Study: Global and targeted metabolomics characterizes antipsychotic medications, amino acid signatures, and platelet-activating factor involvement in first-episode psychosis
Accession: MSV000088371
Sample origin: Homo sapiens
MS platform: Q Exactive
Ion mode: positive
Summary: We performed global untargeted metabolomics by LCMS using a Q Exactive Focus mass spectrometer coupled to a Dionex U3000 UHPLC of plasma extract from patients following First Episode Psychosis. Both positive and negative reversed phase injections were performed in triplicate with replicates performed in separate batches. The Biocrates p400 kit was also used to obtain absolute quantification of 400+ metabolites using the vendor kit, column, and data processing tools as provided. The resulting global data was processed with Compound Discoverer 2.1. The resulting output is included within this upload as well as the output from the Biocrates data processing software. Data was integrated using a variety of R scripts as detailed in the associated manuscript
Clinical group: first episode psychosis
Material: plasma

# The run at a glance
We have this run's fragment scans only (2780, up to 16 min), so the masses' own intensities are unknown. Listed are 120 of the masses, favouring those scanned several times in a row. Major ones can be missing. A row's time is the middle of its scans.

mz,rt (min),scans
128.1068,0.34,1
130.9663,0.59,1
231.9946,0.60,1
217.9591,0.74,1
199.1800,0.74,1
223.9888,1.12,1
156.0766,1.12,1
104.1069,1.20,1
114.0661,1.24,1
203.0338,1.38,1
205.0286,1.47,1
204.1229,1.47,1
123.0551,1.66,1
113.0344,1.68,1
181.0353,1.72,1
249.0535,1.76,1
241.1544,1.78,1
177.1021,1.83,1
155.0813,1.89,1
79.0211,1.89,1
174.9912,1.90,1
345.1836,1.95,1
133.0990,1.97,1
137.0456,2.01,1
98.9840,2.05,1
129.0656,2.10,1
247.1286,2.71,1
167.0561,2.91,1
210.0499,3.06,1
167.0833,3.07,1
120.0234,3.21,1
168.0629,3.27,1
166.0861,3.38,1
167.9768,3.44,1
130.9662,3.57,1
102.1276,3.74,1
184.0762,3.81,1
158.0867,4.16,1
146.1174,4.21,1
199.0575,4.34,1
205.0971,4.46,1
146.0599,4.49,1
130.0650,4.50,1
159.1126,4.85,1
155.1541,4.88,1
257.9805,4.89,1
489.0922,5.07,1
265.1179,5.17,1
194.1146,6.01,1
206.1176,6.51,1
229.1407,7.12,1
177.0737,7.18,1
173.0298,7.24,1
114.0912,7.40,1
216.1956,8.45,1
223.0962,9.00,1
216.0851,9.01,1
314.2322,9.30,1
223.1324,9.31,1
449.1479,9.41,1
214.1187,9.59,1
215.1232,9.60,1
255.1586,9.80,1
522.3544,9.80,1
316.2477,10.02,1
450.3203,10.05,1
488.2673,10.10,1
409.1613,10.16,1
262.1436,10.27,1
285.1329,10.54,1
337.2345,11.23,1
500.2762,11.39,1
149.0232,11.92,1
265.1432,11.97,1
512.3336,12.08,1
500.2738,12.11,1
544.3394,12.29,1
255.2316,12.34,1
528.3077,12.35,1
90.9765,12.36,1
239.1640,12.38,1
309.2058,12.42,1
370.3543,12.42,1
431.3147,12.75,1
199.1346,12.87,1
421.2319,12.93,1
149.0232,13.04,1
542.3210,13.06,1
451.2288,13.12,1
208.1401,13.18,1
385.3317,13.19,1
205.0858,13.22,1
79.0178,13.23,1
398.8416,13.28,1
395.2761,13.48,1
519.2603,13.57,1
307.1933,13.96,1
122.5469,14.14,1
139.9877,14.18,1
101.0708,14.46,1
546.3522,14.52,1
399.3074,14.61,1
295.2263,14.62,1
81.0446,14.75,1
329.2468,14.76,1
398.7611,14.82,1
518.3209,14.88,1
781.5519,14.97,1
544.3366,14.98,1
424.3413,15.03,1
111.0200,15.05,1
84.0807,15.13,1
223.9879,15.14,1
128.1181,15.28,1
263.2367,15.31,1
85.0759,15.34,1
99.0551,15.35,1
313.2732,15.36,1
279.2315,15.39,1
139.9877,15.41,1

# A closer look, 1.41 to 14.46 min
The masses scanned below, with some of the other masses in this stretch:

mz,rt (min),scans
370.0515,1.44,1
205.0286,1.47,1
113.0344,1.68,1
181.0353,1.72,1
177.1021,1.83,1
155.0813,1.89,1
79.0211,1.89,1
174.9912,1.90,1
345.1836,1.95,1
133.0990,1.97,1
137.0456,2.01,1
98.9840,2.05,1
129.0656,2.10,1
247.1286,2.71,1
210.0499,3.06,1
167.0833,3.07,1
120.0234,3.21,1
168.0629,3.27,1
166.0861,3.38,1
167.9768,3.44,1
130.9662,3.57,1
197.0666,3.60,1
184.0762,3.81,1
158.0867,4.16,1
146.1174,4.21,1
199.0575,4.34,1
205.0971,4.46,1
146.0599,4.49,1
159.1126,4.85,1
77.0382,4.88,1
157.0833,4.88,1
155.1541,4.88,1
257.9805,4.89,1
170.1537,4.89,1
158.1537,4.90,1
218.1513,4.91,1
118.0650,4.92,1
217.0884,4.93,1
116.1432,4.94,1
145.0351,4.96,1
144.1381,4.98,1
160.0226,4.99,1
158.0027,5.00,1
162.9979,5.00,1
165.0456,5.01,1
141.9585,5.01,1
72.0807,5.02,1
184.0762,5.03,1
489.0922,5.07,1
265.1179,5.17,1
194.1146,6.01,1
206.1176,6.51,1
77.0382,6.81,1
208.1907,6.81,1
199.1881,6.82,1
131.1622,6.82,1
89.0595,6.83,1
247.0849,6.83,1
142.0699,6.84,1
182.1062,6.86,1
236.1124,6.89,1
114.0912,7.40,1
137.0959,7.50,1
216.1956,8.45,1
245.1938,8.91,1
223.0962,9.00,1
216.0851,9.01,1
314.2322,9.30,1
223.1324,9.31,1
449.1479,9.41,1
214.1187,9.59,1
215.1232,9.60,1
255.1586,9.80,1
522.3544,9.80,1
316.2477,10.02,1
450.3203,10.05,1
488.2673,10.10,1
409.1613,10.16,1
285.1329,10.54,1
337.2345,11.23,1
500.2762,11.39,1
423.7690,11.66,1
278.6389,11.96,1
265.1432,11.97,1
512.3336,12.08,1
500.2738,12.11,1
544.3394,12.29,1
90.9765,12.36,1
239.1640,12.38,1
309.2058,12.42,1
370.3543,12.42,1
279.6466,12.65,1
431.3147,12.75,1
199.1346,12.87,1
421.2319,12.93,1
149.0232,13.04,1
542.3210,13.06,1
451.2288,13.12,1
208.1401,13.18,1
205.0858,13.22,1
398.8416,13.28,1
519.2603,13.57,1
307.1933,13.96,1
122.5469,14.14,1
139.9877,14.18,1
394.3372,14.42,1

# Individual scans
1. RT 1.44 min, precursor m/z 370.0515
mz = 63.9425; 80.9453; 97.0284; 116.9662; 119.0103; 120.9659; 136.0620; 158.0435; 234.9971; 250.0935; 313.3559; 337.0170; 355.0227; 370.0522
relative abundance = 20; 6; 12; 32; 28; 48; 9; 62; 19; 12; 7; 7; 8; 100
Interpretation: Tentatively adenosine 5'-monophosphate, Nc1ncnc2c1ncn2C1OC(COP(=O)(O)O)C(O)C1O (C10H14N5O7P, [M+Na]+). (p = 0.67). Class: Purine nucleotides.
Chance of each structure for C10H14N5O7P [M+Na]+: adenosine 5'-monophosphate, Nc1ncnc2c1ncn2C1OC(COP(=O)(O)O)C(O)C1O, p=67%; 3'-AMP, Nc1ncnc2c1ncn2C1OC(CO)C(OP(=O)(O)O)C1O, p=3%; something else, p=30%
Peak formulas, by exact mass: 370.0522: C10H14N5NaO7P+ (precursor); 158.0435: C5H5N5Na+; 136.0620: C5H6N5+; 119.0103: C5H4NaO2+; 97.0284: C5H5O2+

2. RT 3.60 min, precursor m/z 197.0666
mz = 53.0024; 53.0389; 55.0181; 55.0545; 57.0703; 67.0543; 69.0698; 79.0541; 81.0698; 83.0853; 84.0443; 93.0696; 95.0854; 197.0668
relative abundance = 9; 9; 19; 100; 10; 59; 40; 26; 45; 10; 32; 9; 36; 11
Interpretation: Best ion formula, uncertain: C7H9N4O3+. (p = 0.59).
Peak formulas, by exact mass: 197.0668: C7H9N4O3+ (precursor); 84.0443: C4H6NO+; 69.0698: C5H9+; 67.0543: C5H7+; 57.0703: C4H9+; 55.0545: C4H7+; 55.0181: C3H3O+; 53.0389: C4H5+; 53.0024: C3HO+

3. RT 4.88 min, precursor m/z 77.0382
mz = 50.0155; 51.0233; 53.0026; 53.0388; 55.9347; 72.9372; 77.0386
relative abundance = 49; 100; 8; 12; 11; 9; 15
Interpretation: Best ion formula, uncertain: C6H5+. May be an in-source fragment. (p = 0.67).
Peak formulas, by exact mass: 77.0386: C6H5+ (precursor); 51.0233: C4H3+ (loss of C2H2); 50.0155: C4H2+•

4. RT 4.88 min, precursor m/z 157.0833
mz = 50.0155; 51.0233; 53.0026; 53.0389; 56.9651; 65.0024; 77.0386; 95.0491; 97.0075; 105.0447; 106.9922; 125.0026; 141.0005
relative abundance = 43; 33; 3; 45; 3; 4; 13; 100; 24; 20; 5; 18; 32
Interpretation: Best ion formula, uncertain: C6H14NaO3+. This spectrum alone may not be enough to confirm it.

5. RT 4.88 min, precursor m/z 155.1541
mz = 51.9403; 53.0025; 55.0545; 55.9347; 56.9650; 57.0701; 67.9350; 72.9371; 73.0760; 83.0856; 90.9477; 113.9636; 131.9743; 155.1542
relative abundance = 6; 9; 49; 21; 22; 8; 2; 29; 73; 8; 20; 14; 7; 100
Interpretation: Best ion formula, uncertain: C9H19N2+. This spectrum alone may not be enough to confirm it. (p = 0.84).
Peak formulas, by exact mass: 155.1542: C9H19N2+ (precursor); 83.0856: C6H11+ (loss of C3H8N2); 73.0760: C3H9N2+ (loss of C6H10); 57.0701: C4H9+ (loss of C5H10N2); 55.0545: C4H7+

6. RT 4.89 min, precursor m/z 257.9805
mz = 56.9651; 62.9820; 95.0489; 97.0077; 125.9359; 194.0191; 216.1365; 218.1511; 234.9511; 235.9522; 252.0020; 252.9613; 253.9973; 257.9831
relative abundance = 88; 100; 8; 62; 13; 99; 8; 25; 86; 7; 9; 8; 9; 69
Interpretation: No confident match or formula.

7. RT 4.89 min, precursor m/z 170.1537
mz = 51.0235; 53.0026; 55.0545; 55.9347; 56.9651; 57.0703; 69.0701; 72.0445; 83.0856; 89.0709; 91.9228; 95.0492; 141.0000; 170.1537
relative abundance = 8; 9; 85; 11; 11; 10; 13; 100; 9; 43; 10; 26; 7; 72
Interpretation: Likely formula C10H19NO ([M+H]+, ion C10H20NO+). (p = 0.79).
Peak formulas, by exact mass: 170.1537: C10H20NO+ (precursor); 83.0856: C6H11+ (loss of C4H9NO); 72.0445: C3H6NO+ (loss of C7H14); 69.0701: C5H9+; 57.0703: C4H9+; 55.0545: C4H7+; 53.0026: C3HO+; 51.0235: C4H3+

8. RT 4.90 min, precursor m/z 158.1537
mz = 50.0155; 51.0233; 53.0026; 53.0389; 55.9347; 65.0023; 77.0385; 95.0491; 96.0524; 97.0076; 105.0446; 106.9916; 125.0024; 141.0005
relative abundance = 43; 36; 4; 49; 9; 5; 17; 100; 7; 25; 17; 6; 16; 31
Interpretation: Best ion formula, uncertain: C9H20NO+. This spectrum alone may not be enough to confirm it. Much of the strong signal is not assigned to this ion.

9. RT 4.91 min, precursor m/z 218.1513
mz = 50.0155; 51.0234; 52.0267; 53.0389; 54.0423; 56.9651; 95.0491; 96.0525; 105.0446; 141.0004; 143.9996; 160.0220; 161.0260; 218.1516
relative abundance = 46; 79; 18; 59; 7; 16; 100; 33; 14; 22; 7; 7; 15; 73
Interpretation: Likely formula C12H21NO ([M+Na]+, ion C12H21NNaO+). This ion alone may not settle the call. (p = 0.74).
Peak formulas, by exact mass: 218.1516: C12H21NNaO+ (precursor); 95.0491: C6H7O+; 53.0389: C4H5+; 51.0234: C4H3+; 50.0155: C4H2+•

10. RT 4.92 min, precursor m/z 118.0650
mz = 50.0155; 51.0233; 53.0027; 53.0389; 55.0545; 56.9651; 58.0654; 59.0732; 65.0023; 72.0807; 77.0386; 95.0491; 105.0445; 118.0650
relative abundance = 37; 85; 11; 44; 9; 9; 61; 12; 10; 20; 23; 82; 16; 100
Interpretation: Composition C8H8N+; not identified further.

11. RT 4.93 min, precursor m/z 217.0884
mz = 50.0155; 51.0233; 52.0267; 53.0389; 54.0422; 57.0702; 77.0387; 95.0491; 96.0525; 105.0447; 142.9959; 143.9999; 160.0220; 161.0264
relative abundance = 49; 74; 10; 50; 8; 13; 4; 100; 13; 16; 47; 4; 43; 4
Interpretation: Low-mass fragments fit 95.0491 C6H7O+, 57.0702 C4H9+, 53.0389 C4H5+, 51.0233 C4H3+. Ranked ion formulas (unconfirmed): C10H17O3S+ 0.15.

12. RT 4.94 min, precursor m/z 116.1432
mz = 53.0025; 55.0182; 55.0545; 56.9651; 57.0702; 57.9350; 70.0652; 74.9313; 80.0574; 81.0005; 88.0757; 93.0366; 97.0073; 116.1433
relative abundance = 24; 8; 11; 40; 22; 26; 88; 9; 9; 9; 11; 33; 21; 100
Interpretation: Mass differences fit C3H9N to 57.0702. Low-mass fragments fit 57.0702 C4H9+.

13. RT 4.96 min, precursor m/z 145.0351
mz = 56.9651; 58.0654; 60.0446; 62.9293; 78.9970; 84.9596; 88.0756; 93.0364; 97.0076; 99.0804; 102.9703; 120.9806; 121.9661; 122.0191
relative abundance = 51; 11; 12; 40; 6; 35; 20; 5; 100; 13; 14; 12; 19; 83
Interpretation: Unassigned.

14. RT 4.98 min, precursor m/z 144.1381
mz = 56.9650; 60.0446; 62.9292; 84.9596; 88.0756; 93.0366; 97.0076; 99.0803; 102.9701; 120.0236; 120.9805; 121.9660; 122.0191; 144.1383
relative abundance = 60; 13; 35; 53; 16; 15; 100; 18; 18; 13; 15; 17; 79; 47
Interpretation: Composition C8H18NO+; not identified further. This scan alone may not settle the call. Much of the strong signal is not assigned to this ion.

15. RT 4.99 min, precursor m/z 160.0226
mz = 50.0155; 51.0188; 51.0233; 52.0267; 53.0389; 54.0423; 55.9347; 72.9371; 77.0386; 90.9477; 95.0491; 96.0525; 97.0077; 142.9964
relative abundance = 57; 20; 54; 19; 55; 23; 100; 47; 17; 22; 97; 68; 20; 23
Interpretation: Mass differences fit NH3 to 142.9964.

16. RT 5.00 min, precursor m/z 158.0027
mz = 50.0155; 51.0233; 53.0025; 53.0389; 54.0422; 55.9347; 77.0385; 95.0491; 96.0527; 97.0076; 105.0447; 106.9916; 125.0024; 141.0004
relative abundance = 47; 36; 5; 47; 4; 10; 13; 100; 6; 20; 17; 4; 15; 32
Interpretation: No confident match or formula.

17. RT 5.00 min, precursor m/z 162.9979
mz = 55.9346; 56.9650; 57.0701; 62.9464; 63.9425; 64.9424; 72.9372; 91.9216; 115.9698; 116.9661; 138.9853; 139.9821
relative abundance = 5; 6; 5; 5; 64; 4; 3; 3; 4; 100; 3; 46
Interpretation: Likely inorganic or metal-containing ion. (p = 0.80)

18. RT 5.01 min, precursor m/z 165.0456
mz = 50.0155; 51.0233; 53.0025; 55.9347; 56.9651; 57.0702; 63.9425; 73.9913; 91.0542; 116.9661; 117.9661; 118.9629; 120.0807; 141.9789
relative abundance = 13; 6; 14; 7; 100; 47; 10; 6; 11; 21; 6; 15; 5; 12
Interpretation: Low-mass fragments fit 91.0542 C7H7+, 51.0233 C4H3+.

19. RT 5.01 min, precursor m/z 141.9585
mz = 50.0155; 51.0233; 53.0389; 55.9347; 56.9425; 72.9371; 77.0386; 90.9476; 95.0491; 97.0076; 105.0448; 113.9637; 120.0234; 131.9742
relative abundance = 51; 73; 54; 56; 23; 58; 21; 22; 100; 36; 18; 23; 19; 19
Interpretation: Probably not a sample metabolite as such: iron adduct ion, FeC3H4NO2+. (p = 0.97)

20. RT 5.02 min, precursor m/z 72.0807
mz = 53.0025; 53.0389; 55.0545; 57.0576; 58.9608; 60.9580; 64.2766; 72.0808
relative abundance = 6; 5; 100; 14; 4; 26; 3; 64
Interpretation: Composition C4H10N+; not identified further. (p = 1.00).
Peak formulas, by exact mass: 72.0808: C4H10N+ (precursor); 55.0545: C4H7+ (loss of NH3)

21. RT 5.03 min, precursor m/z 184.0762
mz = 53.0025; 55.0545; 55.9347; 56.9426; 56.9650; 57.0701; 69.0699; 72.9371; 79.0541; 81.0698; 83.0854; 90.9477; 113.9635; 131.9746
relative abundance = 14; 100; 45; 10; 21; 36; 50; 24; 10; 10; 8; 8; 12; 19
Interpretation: Not annotated.

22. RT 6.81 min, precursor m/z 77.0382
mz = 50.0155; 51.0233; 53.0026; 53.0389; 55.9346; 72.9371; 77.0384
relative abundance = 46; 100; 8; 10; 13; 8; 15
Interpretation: Best ion formula, uncertain: C6H5+. May be an in-source fragment. (p = 0.67).
Peak formulas, by exact mass: 77.0384: C6H5+ (precursor); 51.0233: C4H3+ (loss of C2H2); 50.0155: C4H2+•

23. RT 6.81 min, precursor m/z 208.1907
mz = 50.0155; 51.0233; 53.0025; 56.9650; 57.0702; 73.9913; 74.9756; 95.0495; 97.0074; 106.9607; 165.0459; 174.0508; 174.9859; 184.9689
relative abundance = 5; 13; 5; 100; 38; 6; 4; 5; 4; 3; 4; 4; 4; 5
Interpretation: Unassigned.

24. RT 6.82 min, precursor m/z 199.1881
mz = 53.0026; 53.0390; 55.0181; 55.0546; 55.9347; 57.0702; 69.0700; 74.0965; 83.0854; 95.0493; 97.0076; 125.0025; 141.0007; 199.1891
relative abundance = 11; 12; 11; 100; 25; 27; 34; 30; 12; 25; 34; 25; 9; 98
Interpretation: Low-mass fragments fit 74.0965 C4H12N+.

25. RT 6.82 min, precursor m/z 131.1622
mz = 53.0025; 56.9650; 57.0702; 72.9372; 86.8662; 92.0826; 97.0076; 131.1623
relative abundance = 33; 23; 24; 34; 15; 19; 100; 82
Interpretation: Best ion formula, uncertain: C8H20N+. The selected precursor is its M+1 isotope peak.

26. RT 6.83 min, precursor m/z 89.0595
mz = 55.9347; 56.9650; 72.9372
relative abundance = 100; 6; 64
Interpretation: Likely formula C4H8O2 ([M+H]+, ion C4H9O2+). Much of the strong signal is not assigned to this ion.

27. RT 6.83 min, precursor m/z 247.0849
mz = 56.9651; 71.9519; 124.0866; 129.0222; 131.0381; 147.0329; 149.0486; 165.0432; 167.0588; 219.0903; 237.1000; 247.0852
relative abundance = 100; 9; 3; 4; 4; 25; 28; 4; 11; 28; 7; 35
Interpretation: Probably not a sample metabolite as such: calcium adduct ion, CaC9H19O5+. (p = 0.93)

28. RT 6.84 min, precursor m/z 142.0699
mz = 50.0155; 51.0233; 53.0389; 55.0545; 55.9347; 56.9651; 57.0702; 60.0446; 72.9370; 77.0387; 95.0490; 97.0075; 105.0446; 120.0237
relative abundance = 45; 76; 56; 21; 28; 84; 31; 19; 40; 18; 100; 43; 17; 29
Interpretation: Low-mass fragments fit 57.0702 C4H9+, 55.0545 C4H7+, 53.0389 C4H5+, 51.0233 C4H3+.

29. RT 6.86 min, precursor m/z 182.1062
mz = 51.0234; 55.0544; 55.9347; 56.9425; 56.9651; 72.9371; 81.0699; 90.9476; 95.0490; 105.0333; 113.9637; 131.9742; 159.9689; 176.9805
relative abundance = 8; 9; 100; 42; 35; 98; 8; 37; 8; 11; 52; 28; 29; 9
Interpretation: Unassigned.

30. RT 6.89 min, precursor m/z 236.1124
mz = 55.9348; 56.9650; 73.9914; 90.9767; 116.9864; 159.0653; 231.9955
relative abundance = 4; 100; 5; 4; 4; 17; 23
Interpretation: Composition C9H18NO6+; not identified further. Much of the strong signal is not assigned to this ion.

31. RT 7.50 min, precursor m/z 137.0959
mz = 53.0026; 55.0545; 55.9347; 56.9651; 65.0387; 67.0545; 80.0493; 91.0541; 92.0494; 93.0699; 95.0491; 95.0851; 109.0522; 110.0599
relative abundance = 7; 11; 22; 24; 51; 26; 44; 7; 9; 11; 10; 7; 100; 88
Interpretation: Best ion formula, uncertain: C9H13O+. Much of the strong signal is not assigned to this ion.

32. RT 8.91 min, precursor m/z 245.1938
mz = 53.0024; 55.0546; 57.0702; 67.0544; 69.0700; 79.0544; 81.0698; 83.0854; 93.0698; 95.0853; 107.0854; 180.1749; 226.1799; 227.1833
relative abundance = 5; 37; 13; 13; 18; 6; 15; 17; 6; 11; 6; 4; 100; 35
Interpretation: Likely formula C13H25NO3 ([M+H]+, ion C13H26NO3+). (p = 0.90) Class: Fatty Acyls. The selected precursor is its M+1 isotope peak.

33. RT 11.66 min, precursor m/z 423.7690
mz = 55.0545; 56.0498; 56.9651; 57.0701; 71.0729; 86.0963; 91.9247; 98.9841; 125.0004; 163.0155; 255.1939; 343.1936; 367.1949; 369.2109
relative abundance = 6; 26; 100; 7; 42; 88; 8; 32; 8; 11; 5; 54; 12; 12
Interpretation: Low-mass fragments fit 86.0963 C5H12N+, 57.0701 C4H9+, 56.0498 C3H6N+, 55.0545 C4H7+.

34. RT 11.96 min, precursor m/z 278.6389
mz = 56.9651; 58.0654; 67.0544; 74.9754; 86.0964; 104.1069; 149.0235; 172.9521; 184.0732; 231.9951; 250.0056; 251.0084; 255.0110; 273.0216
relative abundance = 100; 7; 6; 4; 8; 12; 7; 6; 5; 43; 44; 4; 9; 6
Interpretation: Low-mass fragments fit 67.0544 C5H7+, 58.0654 C3H8N+.

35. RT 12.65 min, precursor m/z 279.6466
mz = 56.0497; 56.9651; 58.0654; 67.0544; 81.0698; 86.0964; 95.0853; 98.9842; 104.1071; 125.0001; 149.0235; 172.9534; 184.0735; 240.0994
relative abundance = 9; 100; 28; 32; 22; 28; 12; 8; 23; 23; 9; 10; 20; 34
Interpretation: Low-mass fragments fit 67.0544 C5H7+, 58.0654 C3H8N+, 56.0497 C3H6N+.

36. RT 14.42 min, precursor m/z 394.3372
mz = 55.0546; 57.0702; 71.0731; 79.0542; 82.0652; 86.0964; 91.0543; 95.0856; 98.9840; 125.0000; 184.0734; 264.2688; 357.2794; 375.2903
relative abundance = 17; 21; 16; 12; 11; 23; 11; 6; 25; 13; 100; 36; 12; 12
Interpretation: Low-mass fragments fit 95.0856 C7H11+, 91.0543 C7H7+, 86.0964 C5H12N+, 82.0652 C5H8N+, 79.0542 C6H7+, 57.0702 C4H9+, 55.0546 C4H7+.

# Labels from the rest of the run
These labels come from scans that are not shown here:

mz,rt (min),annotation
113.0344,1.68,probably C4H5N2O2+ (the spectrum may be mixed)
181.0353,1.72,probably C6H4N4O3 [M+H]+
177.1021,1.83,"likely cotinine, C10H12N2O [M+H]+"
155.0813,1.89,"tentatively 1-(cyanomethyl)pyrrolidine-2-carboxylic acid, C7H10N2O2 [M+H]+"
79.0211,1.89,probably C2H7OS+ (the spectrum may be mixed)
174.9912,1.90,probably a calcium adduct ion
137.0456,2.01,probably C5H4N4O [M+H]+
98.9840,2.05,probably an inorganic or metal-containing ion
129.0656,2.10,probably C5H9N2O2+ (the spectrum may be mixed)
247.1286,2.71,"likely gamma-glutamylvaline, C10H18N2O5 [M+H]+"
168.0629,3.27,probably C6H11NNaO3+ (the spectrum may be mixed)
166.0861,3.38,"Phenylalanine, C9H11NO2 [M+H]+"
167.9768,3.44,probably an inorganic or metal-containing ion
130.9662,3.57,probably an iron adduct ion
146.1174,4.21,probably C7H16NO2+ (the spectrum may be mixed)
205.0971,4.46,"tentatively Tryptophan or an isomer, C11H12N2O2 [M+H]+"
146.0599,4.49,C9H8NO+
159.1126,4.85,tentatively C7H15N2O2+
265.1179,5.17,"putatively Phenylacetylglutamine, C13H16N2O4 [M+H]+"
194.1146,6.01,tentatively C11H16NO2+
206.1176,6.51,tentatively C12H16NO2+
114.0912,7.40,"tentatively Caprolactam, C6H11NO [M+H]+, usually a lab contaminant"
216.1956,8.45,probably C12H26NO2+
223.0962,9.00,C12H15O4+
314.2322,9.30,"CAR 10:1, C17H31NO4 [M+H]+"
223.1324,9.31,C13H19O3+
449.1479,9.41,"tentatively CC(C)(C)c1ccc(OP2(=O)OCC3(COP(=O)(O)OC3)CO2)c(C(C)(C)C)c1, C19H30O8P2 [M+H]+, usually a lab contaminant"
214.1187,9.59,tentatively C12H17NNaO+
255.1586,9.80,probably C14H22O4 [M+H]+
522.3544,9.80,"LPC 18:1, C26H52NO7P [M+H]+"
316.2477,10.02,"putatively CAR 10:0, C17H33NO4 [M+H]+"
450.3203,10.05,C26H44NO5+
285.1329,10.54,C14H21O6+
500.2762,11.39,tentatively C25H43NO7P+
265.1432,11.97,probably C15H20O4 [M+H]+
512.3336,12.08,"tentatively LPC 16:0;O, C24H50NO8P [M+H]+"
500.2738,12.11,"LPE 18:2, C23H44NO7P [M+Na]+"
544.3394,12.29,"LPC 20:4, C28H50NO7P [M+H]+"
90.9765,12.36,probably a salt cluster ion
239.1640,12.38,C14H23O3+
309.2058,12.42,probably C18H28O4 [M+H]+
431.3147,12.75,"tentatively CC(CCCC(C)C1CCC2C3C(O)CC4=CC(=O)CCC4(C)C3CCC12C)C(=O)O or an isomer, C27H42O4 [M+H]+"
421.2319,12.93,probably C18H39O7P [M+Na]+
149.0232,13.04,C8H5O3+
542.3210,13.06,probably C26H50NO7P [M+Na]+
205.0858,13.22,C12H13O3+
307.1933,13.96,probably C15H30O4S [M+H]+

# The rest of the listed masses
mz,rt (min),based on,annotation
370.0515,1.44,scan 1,"tentatively adenosine 5'-monophosphate, C10H14N5O7P [M+Na]+"
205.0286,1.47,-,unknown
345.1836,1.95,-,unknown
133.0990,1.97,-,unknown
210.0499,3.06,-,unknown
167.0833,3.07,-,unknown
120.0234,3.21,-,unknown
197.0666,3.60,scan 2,tentatively C7H9N4O3+
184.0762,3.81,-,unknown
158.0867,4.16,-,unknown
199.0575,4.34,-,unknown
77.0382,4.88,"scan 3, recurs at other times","tentatively C6H5+ (perhaps background, or a peak's tail)"
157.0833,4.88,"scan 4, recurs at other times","tentatively C6H14NaO3+ (perhaps background, or a peak's tail)"
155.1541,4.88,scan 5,tentatively C9H19N2+
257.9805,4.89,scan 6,unknown
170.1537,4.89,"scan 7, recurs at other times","probably C10H19NO [M+H]+ (perhaps background, or a peak's tail)"
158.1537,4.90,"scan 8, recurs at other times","tentatively C9H20NO+ (the spectrum may be mixed) (perhaps background, or a peak's tail)"
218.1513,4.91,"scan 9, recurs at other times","probably C12H21NO [M+Na]+ (perhaps background, or a peak's tail)"
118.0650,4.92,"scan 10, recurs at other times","probably C8H8N+ (perhaps background, or a peak's tail)"
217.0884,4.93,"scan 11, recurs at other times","unknown (perhaps background, or a peak's tail)"
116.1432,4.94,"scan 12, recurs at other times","unknown (perhaps background, or a peak's tail)"
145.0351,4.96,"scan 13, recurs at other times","unknown (perhaps background, or a peak's tail)"
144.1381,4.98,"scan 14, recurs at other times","probably C8H18NO+ (the spectrum may be mixed) (perhaps background, or a peak's tail)"
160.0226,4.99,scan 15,unknown
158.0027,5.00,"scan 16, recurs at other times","unknown (perhaps background, or a peak's tail)"
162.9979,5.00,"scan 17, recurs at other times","probably an inorganic or metal-containing ion (perhaps background, or a peak's tail)"
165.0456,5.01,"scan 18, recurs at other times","unknown (perhaps background, or a peak's tail)"
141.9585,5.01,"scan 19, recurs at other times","probably an iron adduct ion (perhaps background, or a peak's tail)"
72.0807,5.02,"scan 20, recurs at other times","C4H10N+ (perhaps background, or a peak's tail)"
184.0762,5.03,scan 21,unknown
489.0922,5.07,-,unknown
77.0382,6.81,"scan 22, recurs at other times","tentatively C6H5+ (perhaps background, or a peak's tail)"
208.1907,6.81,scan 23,unknown
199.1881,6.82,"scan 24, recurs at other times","unknown (perhaps background, or a peak's tail)"
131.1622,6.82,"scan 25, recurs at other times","perhaps an isotope peak of C8H20N+ (perhaps background, or a peak's tail)"
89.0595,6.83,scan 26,probably C4H8O2 [M+H]+ (the spectrum may be mixed)
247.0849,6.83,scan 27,probably a calcium adduct ion
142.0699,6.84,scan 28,unknown
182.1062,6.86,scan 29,unknown
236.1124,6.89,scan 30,probably C9H18NO6+ (the spectrum may be mixed)
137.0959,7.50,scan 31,tentatively C9H13O+ (the spectrum may be mixed)
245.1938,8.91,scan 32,perhaps an isotope peak of C13H26NO3+
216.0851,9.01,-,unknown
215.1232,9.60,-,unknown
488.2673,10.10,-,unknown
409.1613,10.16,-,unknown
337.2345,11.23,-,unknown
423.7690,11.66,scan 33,unknown
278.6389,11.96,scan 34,unknown
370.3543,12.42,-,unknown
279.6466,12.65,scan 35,unknown
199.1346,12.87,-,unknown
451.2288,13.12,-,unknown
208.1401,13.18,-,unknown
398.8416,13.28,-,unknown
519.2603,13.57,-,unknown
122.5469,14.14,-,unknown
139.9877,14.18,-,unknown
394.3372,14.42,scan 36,unknown